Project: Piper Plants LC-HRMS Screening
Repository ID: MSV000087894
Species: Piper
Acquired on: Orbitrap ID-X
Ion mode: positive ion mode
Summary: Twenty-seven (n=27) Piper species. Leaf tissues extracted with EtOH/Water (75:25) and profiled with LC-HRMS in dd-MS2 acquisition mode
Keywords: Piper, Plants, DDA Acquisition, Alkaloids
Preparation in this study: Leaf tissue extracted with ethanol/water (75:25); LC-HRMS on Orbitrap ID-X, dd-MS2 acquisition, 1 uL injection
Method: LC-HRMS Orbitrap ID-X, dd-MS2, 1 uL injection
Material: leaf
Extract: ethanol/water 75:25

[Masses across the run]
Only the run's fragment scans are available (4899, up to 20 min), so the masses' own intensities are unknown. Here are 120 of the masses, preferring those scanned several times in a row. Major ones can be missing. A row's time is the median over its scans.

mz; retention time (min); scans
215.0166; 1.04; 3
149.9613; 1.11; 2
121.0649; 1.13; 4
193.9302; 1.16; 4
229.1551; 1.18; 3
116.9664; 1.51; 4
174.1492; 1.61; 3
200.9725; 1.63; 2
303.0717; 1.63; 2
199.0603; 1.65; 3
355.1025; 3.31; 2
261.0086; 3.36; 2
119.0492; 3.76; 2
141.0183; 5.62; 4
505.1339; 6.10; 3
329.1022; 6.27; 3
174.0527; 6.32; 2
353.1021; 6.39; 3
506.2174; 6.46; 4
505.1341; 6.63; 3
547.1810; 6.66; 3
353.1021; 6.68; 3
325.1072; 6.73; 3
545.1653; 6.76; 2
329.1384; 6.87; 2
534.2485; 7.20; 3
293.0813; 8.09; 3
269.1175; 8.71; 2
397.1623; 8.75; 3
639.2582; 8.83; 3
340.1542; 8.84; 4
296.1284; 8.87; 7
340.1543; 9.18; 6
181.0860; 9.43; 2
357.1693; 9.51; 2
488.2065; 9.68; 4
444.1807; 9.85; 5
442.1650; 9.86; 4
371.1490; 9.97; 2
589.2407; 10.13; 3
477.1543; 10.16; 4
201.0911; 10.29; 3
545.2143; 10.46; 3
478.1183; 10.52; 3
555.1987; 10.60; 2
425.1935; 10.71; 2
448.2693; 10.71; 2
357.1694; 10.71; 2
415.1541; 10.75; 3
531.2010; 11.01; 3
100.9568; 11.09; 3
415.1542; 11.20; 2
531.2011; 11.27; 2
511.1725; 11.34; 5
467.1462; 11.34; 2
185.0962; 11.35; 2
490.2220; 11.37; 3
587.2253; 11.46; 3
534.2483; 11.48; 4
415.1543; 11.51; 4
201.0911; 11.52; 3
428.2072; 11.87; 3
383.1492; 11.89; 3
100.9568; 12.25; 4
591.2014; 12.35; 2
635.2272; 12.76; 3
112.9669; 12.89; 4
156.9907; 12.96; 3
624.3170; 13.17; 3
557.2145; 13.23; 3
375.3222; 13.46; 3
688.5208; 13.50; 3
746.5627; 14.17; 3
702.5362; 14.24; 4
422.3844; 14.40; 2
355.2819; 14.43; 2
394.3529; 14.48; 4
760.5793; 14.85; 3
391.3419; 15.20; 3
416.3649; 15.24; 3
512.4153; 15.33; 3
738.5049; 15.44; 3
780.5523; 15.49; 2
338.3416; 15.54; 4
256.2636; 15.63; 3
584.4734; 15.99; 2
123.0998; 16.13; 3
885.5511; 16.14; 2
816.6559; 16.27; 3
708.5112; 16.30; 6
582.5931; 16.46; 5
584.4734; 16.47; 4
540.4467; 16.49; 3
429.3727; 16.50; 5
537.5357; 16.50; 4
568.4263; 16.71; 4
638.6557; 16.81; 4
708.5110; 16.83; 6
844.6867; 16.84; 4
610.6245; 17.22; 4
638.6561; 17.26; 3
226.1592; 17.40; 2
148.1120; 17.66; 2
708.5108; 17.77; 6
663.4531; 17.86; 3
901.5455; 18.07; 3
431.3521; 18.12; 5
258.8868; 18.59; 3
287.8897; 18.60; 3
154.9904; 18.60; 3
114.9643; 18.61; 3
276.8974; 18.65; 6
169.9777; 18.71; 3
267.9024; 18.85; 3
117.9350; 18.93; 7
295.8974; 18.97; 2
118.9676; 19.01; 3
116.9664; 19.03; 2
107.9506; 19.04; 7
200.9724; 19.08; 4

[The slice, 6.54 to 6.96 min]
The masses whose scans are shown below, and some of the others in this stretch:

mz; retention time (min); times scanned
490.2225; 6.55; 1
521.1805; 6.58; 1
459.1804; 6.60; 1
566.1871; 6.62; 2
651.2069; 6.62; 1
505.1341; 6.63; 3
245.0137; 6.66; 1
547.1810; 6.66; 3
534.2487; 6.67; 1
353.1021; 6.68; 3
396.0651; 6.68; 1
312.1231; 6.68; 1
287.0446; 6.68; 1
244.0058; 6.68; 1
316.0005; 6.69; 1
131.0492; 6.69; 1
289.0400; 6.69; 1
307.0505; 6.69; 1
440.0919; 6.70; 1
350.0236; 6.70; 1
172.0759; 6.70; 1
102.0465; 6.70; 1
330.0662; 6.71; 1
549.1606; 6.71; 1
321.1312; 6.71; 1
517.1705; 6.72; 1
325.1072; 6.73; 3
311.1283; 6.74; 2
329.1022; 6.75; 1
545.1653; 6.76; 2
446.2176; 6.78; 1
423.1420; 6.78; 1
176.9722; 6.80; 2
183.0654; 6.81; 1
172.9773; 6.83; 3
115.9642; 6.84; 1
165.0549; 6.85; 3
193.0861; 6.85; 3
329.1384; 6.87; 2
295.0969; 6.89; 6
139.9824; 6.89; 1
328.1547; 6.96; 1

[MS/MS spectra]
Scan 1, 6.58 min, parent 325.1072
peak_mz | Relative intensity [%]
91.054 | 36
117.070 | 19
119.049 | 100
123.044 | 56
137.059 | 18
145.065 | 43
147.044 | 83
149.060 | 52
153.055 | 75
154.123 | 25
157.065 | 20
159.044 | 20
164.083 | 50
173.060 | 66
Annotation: The ion is C19H17O5+.
Fragment ions: 91.054 C7H7+; 117.070 C9H9+; 119.049 C8H7O+; 123.044 C7H7O2+; 137.059 C8H9O2+; 145.065 C10H9O+; 147.044 C9H7O2+; 149.060 C9H9O2+; 153.055 C8H9O3+; 157.065 C11H9O+; 159.044 C10H7O2+; 164.083 C10H12O2+•; 173.060 C11H9O2+

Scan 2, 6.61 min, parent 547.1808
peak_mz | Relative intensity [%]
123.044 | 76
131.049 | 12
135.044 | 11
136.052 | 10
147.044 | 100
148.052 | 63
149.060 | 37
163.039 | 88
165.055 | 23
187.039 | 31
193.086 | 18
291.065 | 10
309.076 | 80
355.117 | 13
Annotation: The ion is C27H31O12+.
Fragment ions: 123.044 C7H7O2+; 131.049 C9H7O+; 135.044 C8H7O2+; 136.052 C8H8O2+•; 147.044 C9H7O2+; 148.052 C9H8O2+•; 149.060 C9H9O2+; 163.039 C9H7O3+; 165.055 C9H9O3+; 187.039 C11H7O3+; 193.086 C11H13O3+; 291.065 C18H11O4+; 309.076 C18H13O5+; 355.117 C20H19O6+

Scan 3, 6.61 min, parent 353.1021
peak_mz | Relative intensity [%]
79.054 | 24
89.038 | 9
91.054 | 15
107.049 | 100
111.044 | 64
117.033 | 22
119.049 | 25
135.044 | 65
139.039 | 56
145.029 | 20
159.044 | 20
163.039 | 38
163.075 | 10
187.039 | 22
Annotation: Likely formula C20H16O6 ([M+H]+, ion C20H17O6+).
Fragment ions: 79.054 C6H7+; 89.038 C7H5+; 91.054 C7H7+; 107.049 C7H7O+; 111.044 C6H7O2+; 117.033 C8H5O+; 119.049 C8H7O+; 135.044 C8H7O2+; 139.039 C7H7O3+; 145.029 C9H5O2+; 159.044 C10H7O2+; 163.039 C9H7O3+; 163.075 C10H11O2+; 187.039 C11H7O3+

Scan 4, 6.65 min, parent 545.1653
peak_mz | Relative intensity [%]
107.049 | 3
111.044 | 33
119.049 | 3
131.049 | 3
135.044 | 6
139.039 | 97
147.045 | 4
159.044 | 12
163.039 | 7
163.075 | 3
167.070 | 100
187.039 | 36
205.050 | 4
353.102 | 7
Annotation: The ion is C27H29O12+.
Fragment ions: 111.044 C6H7O2+; 135.044 C8H7O2+; 139.039 C7H7O3+; 147.045 C9H7O2+; 159.044 C10H7O2+; 163.039 C9H7O3+; 167.070 C9H11O3+; 187.039 C11H7O3+; 205.050 C11H9O4+; 353.102 C20H17O6+

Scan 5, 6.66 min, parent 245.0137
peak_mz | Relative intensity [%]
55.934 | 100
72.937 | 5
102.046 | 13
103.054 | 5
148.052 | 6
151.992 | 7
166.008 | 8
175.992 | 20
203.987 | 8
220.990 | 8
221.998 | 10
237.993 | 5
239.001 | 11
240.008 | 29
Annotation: Probably not a sample metabolite as such: iron adduct ion, FeC11H11NO2+.

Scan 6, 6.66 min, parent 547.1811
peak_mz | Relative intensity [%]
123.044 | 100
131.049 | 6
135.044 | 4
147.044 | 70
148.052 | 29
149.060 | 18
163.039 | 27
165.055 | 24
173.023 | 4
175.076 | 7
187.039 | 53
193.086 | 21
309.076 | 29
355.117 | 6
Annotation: The ion is C27H31O12+.
Fragment ions: 123.044 C7H7O2+; 131.049 C9H7O+; 147.044 C9H7O2+; 148.052 C9H8O2+•; 149.060 C9H9O2+; 163.039 C9H7O3+; 165.055 C9H9O3+; 175.076 C11H11O2+; 187.039 C11H7O3+; 193.086 C11H13O3+; 309.076 C18H13O5+; 355.117 C20H19O6+

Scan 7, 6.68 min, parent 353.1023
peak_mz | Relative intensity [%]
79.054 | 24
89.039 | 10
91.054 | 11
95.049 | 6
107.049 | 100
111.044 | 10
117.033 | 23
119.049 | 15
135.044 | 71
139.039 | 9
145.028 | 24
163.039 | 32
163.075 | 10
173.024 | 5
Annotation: The ion is C20H17O6+.
Fragment ions: 79.054 C6H7+; 89.039 C7H5+; 91.054 C7H7+; 95.049 C6H7O+; 107.049 C7H7O+; 111.044 C6H7O2+; 117.033 C8H5O+; 119.049 C8H7O+; 135.044 C8H7O2+; 139.039 C7H7O3+; 145.028 C9H5O2+; 163.039 C9H7O3+; 163.075 C10H11O2+

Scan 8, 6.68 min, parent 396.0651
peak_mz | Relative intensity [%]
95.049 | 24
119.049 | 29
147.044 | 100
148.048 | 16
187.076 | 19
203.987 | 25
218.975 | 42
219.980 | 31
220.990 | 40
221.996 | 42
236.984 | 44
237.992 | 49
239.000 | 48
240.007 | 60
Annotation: Likely formula C19H13N3O5S ([M+H]+, ion C19H14N3O5S+).
Fragment ions: 95.049 C6H7O+; 119.049 C8H7O+; 147.044 C9H7O2+; 239.000 C10H7O5S+; 240.007 C8H6N3O4S+

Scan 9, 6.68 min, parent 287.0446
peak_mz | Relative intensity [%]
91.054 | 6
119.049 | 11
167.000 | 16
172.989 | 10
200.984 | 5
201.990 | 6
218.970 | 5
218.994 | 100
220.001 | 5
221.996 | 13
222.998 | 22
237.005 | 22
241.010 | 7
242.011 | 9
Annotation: Probably not a sample metabolite as such: iron adduct ion, FeC10H17NO5+.

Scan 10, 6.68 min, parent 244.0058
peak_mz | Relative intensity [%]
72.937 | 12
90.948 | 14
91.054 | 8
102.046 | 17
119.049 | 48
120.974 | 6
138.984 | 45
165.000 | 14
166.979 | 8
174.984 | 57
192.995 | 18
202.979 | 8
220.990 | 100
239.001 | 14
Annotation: Probably not a sample metabolite as such: iron adduct ion, FeC11H10NO2+.

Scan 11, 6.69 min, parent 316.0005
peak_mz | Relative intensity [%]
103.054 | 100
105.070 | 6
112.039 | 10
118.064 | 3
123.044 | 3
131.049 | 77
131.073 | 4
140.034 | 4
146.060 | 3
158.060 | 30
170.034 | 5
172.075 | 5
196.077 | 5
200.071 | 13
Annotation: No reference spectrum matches. Candidate ion formulas, none certain: C12H15BrNO2S+, score 0.37. Fragments with one fitting formula: 112.039 C5H6NO2+, 105.070 C8H9+, 103.054 C8H7+.

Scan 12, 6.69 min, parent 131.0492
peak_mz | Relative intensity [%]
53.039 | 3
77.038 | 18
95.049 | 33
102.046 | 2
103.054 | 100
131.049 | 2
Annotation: The ion is C9H7O+.
Fragment ions: 77.038 C6H5+; 103.054 C8H7+; 131.049 precursor

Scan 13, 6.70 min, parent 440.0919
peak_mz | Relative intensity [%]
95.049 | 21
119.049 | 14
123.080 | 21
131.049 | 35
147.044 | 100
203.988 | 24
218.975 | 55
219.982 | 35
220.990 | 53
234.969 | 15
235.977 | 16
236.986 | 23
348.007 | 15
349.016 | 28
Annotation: Probably not a sample metabolite as such: calcium adduct ion, CaC17H24N2O7S+.

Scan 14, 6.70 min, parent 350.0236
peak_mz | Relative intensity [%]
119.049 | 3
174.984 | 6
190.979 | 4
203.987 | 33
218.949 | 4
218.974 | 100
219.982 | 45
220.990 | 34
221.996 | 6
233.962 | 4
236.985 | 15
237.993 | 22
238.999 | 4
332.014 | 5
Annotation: Reads as inorganic or metal-containing ion.

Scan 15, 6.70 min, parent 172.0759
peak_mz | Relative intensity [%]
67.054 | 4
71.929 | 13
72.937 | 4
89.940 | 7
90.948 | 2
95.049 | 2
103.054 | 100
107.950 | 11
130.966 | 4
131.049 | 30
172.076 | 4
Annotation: The ion is C11H10NO+.
Fragment ions: 103.054 C8H7+; 131.049 C9H7O+; 172.076 precursor

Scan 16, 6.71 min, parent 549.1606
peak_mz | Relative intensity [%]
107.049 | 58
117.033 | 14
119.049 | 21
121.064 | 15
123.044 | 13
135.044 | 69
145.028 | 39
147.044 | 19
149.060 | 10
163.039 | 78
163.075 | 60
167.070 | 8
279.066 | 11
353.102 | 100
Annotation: Likely formula C26H28O13 ([M+H]+, ion C26H29O13+).
Fragment ions: 107.049 C7H7O+; 117.033 C8H5O+; 119.049 C8H7O+; 121.064 C8H9O+; 123.044 C7H7O2+; 135.044 C8H7O2+; 145.028 C9H5O2+; 147.044 C9H7O2+; 149.060 C9H9O2+; 163.039 C9H7O3+; 163.075 C10H11O2+; 167.070 C9H11O3+; 279.066 C17H11O4+; 353.102 C20H17O6+
Ranked candidates for C26H28O13 [M+H]+: 0.06 COC(CC(=O)OC1CC(OC(=O)C=Cc2ccc(O)c(O)c2)(C(=O)O)CC(O)C1O)c1ccc(O)c(O)c1; 0.04 COC(CC(=O)OC1(C(=O)O)CC(O)C(O)C(OC(=O)C=Cc2ccc(O)c(O)c2)C1)c1ccc(O)c(O)c1; 0.90 not listed

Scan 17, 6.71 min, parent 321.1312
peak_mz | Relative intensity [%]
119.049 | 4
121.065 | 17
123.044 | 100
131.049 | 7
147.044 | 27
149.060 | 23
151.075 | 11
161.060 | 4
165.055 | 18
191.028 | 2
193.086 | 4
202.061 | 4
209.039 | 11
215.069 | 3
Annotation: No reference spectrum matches. Candidate ion formulas, none certain: C15H22NaO6+, score 0.13. Fragments with one fitting formula: 151.075 C9H11O2+, 123.044 C7H7O2+, 121.065 C8H9O+.

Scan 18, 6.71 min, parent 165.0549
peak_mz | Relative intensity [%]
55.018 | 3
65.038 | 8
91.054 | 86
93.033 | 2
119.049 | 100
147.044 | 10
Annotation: The ion is C9H9O3+.
Fragment ions: 65.038 C5H5+; 91.054 C7H7+; 119.049 C8H7O+; 147.044 C9H7O2+

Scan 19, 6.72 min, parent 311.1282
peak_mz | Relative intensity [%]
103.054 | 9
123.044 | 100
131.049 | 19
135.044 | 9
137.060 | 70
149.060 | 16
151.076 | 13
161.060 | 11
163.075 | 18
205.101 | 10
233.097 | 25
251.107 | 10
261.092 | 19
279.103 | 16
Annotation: The ion is C19H19O4+.
Fragment ions: 103.054 C8H7+; 123.044 C7H7O2+; 131.049 C9H7O+; 135.044 C8H7O2+; 137.060 C8H9O2+; 149.060 C9H9O2+; 151.076 C9H11O2+; 161.060 C10H9O2+; 163.075 C10H11O2+; 205.101 C16H13+

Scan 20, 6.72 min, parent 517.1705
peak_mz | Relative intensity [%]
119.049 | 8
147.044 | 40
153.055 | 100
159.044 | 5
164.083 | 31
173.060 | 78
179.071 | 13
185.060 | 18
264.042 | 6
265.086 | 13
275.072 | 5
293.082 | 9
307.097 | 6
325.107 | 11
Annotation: Tentative composition C26H29O11+.
Fragment ions: 119.049 C8H7O+; 147.044 C9H7O2+; 153.055 C8H9O3+; 159.044 C10H7O2+; 164.083 C10H12O2+•; 173.060 C11H9O2+; 179.071 C10H11O3+; 185.060 C12H9O2+; 265.086 C17H13O3+; 325.107 C19H17O5+

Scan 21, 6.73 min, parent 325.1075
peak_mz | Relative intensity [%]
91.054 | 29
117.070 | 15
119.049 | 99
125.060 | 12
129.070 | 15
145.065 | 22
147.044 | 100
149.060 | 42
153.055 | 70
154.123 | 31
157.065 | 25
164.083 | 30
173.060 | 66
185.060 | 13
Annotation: Likely formula C19H16O5 ([M+H]+, ion C19H17O5+).
Fragment ions: 91.054 C7H7+; 117.070 C9H9+; 119.049 C8H7O+; 125.060 C7H9O2+; 129.070 C10H9+; 145.065 C10H9O+; 147.044 C9H7O2+; 149.060 C9H9O2+; 153.055 C8H9O3+; 157.065 C11H9O+; 164.083 C10H12O2+•; 173.060 C11H9O2+; 185.060 C12H9O2+

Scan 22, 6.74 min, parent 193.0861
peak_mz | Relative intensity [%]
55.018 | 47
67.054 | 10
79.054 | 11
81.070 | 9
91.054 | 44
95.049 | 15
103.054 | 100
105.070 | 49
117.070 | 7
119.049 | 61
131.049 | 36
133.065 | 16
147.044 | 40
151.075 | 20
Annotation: The ion is C11H13O3+.
Fragment ions: 55.018 C3H3O+; 67.054 C5H7+; 79.054 C6H7+; 81.070 C6H9+; 91.054 C7H7+; 95.049 C6H7O+; 103.054 C8H7+; 105.070 C8H9+; 117.070 C9H9+; 119.049 C8H7O+; 131.049 C9H7O+; 133.065 C9H9O+; 147.044 C9H7O2+; 151.075 C9H11O2+

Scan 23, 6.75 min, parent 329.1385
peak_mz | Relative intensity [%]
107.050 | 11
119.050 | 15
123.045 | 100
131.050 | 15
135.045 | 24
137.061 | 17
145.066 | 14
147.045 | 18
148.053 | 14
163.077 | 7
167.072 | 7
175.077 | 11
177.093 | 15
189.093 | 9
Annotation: The ion is C19H21O5+. Another ion of the same compound would help confirm this.

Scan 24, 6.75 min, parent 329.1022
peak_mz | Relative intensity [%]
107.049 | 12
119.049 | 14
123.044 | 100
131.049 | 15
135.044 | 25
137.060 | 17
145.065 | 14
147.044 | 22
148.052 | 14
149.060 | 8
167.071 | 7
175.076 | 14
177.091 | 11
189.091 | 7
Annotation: Likely formula C18H16O6 ([M+H]+, ion C18H17O6+).
Fragment ions: 107.049 C7H7O+; 119.049 C8H7O+; 123.044 C7H7O2+; 131.049 C9H7O+; 135.044 C8H7O2+; 137.060 C8H9O2+; 145.065 C10H9O+; 147.044 C9H7O2+; 148.052 C9H8O2+•; 149.060 C9H9O2+; 167.071 C9H11O3+; 175.076 C11H11O2+; 177.091 C11H13O2+; 189.091 C12H13O2+
Ranked candidates for C18H16O6 [M+H]+: 0.07 Isoamericanin A, O=CC=Cc1ccc2c(c1)OC(c1ccc(O)c(O)c1)C(CO)O2; 0.06 Americanin a, O=CC=Cc1ccc2c(c1)OC(CO)C(c1ccc(O)c(O)c1)O2; 0.05 Americanin D, O=CC=Cc1cc(O)c2c(c1)C(CO)C(c1ccc(O)c(O)c1)O2; 0.82 not listed

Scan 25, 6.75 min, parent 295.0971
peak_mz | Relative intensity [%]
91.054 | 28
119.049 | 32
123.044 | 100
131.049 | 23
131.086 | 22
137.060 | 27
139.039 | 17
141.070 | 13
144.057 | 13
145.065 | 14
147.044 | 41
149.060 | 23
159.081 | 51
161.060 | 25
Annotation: Tentative composition C18H15O4+.
Fragment ions: 91.054 C7H7+; 119.049 C8H7O+; 123.044 C7H7O2+; 131.049 C9H7O+; 131.086 C10H11+; 137.060 C8H9O2+; 139.039 C7H7O3+; 141.070 C11H9+; 144.057 C10H8O+•; 145.065 C10H9O+; 147.044 C9H7O2+; 149.060 C9H9O2+; 159.081 C11H11O+; 161.060 C10H9O2+

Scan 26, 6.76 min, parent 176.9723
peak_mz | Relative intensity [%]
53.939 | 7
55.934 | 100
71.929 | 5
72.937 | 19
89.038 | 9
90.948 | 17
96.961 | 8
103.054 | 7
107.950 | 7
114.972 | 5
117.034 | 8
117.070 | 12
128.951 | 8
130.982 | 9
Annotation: Reads as inorganic or metal-containing ion.

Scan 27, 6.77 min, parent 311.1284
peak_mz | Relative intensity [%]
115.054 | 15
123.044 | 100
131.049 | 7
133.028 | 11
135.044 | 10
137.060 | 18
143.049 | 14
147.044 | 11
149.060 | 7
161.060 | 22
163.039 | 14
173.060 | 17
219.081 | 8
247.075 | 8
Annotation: The ion is C19H19O4+.
Fragment ions: 115.054 C9H7+; 123.044 C7H7O2+; 131.049 C9H7O+; 133.028 C8H5O2+; 135.044 C8H7O2+; 137.060 C8H9O2+; 143.049 C10H7O+; 147.044 C9H7O2+; 149.060 C9H9O2+; 161.060 C10H9O2+; 163.039 C9H7O3+; 173.060 C11H9O2+; 247.075 C17H11O2+

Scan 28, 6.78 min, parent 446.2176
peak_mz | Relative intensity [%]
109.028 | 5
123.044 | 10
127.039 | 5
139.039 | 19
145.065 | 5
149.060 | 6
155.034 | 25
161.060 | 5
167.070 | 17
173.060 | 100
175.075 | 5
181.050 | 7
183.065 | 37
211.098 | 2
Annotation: Likely formula C24H28O7 ([M+NH4]+, ion C24H32NO7+).
Fragment ions: 109.028 C6H5O2+; 123.044 C7H7O2+; 127.039 C6H7O3+; 139.039 C7H7O3+; 145.065 C10H9O+; 149.060 C9H9O2+; 155.034 C7H7O4+; 161.060 C10H9O2+; 167.070 C9H11O3+; 173.060 C11H9O2+; 175.075 C11H11O2+; 181.050 C9H9O4+; 183.065 C9H11O4+

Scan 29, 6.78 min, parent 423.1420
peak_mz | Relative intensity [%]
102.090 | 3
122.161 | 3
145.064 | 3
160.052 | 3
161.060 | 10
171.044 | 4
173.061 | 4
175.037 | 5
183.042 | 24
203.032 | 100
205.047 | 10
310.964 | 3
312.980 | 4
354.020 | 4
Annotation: Likely formula C22H24O7 ([M+Na]+, ion C22H24NaO7+).
Fragment ions: 161.060 C10H9O2+; 171.044 C11H7O2+; 175.037 C8H8NaO3+; 183.042 C10H8NaO2+; 203.032 C9H8NaO4+; 205.047 C9H10NaO4+

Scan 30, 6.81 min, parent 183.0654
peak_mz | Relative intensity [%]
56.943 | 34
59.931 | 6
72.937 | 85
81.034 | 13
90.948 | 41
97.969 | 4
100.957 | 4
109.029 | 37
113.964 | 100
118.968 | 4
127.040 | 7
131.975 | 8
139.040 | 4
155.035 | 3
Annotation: The ion is C9H11O4+. Another ion of the same compound would help confirm this. Much of the strong signal is not assigned to this ion.

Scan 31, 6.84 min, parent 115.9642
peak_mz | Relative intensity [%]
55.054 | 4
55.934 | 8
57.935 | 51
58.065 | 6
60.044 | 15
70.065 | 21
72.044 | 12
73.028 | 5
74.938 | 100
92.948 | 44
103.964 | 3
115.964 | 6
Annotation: Probably not a sample metabolite as such: nickel adduct ion, NiC2H4NO+.

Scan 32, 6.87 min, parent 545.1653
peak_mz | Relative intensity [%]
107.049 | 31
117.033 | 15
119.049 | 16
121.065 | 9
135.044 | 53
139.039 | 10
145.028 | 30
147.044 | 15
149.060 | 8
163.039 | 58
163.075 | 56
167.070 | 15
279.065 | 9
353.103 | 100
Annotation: Likely formula C27H28O12 ([M+H]+, ion C27H29O12+). Class: Organooxygen compounds.
Fragment ions: 107.049 C7H7O+; 117.033 C8H5O+; 119.049 C8H7O+; 121.065 C8H9O+; 135.044 C8H7O2+; 139.039 C7H7O3+; 145.028 C9H5O2+; 147.044 C9H7O2+; 149.060 C9H9O2+; 163.039 C9H7O3+; 163.075 C10H11O2+; 167.070 C9H11O3+; 279.065 C17H11O4+; 353.103 C20H17O6+

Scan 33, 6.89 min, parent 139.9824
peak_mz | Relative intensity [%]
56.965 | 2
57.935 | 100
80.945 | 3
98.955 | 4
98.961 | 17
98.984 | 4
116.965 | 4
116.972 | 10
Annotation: Reads as inorganic or metal-containing ion.

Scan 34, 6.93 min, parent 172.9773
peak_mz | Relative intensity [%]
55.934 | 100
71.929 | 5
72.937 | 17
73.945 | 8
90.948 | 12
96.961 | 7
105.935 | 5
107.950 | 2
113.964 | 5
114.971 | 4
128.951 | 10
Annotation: Reads as inorganic or metal-containing ion.

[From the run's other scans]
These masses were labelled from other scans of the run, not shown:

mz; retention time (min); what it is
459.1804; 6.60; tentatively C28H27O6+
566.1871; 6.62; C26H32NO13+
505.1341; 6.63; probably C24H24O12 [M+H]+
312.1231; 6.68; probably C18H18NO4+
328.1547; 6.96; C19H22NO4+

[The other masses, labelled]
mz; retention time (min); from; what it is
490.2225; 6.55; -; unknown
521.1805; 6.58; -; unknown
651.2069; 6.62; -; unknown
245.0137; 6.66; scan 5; probably an iron adduct ion
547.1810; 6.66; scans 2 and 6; C27H31O12+
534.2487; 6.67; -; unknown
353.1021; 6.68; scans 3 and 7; probably C20H16O6 [M+H]+
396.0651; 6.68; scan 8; probably C19H13N3O5S [M+H]+
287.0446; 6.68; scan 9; probably an iron adduct ion
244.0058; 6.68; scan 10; probably an iron adduct ion
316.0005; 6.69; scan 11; unknown
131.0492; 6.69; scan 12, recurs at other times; C9H7O+ (perhaps background, or a peak's tail)
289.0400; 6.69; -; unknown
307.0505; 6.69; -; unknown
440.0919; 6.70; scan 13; probably a calcium adduct ion
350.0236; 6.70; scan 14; probably an inorganic or metal-containing ion
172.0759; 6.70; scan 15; C11H10NO+
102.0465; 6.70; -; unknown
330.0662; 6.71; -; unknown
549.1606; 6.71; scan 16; probably C26H28O13 [M+H]+
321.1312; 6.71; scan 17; unknown
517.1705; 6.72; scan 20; tentatively C26H29O11+
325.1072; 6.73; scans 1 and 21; probably C19H16O5 [M+H]+
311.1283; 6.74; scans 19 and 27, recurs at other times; C19H19O4+ (perhaps background, or a peak's tail)
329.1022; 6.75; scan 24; probably C18H16O6 [M+H]+
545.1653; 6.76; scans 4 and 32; probably C27H28O12 [M+H]+
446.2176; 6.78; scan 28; probably C24H28O7 [M+NH4]+
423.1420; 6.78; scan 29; probably C22H24O7 [M+Na]+
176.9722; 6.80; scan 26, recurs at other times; probably an inorganic or metal-containing ion (perhaps background, or a peak's tail)
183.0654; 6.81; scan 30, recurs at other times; probably C9H11O4+ (the spectrum may be mixed) (perhaps background, or a peak's tail)
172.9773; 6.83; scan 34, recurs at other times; probably an inorganic or metal-containing ion (perhaps background, or a peak's tail)
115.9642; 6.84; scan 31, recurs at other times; probably a nickel adduct ion (perhaps background, or a peak's tail)
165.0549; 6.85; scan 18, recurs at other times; C9H9O3+ (perhaps background, or a peak's tail)
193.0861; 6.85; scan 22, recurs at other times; C11H13O3+ (perhaps background, or a peak's tail)
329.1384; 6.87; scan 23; probably C19H21O5+
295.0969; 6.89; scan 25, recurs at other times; tentatively C18H15O4+ (perhaps background, or a peak's tail)
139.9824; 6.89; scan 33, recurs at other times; probably an inorganic or metal-containing ion (perhaps background, or a peak's tail)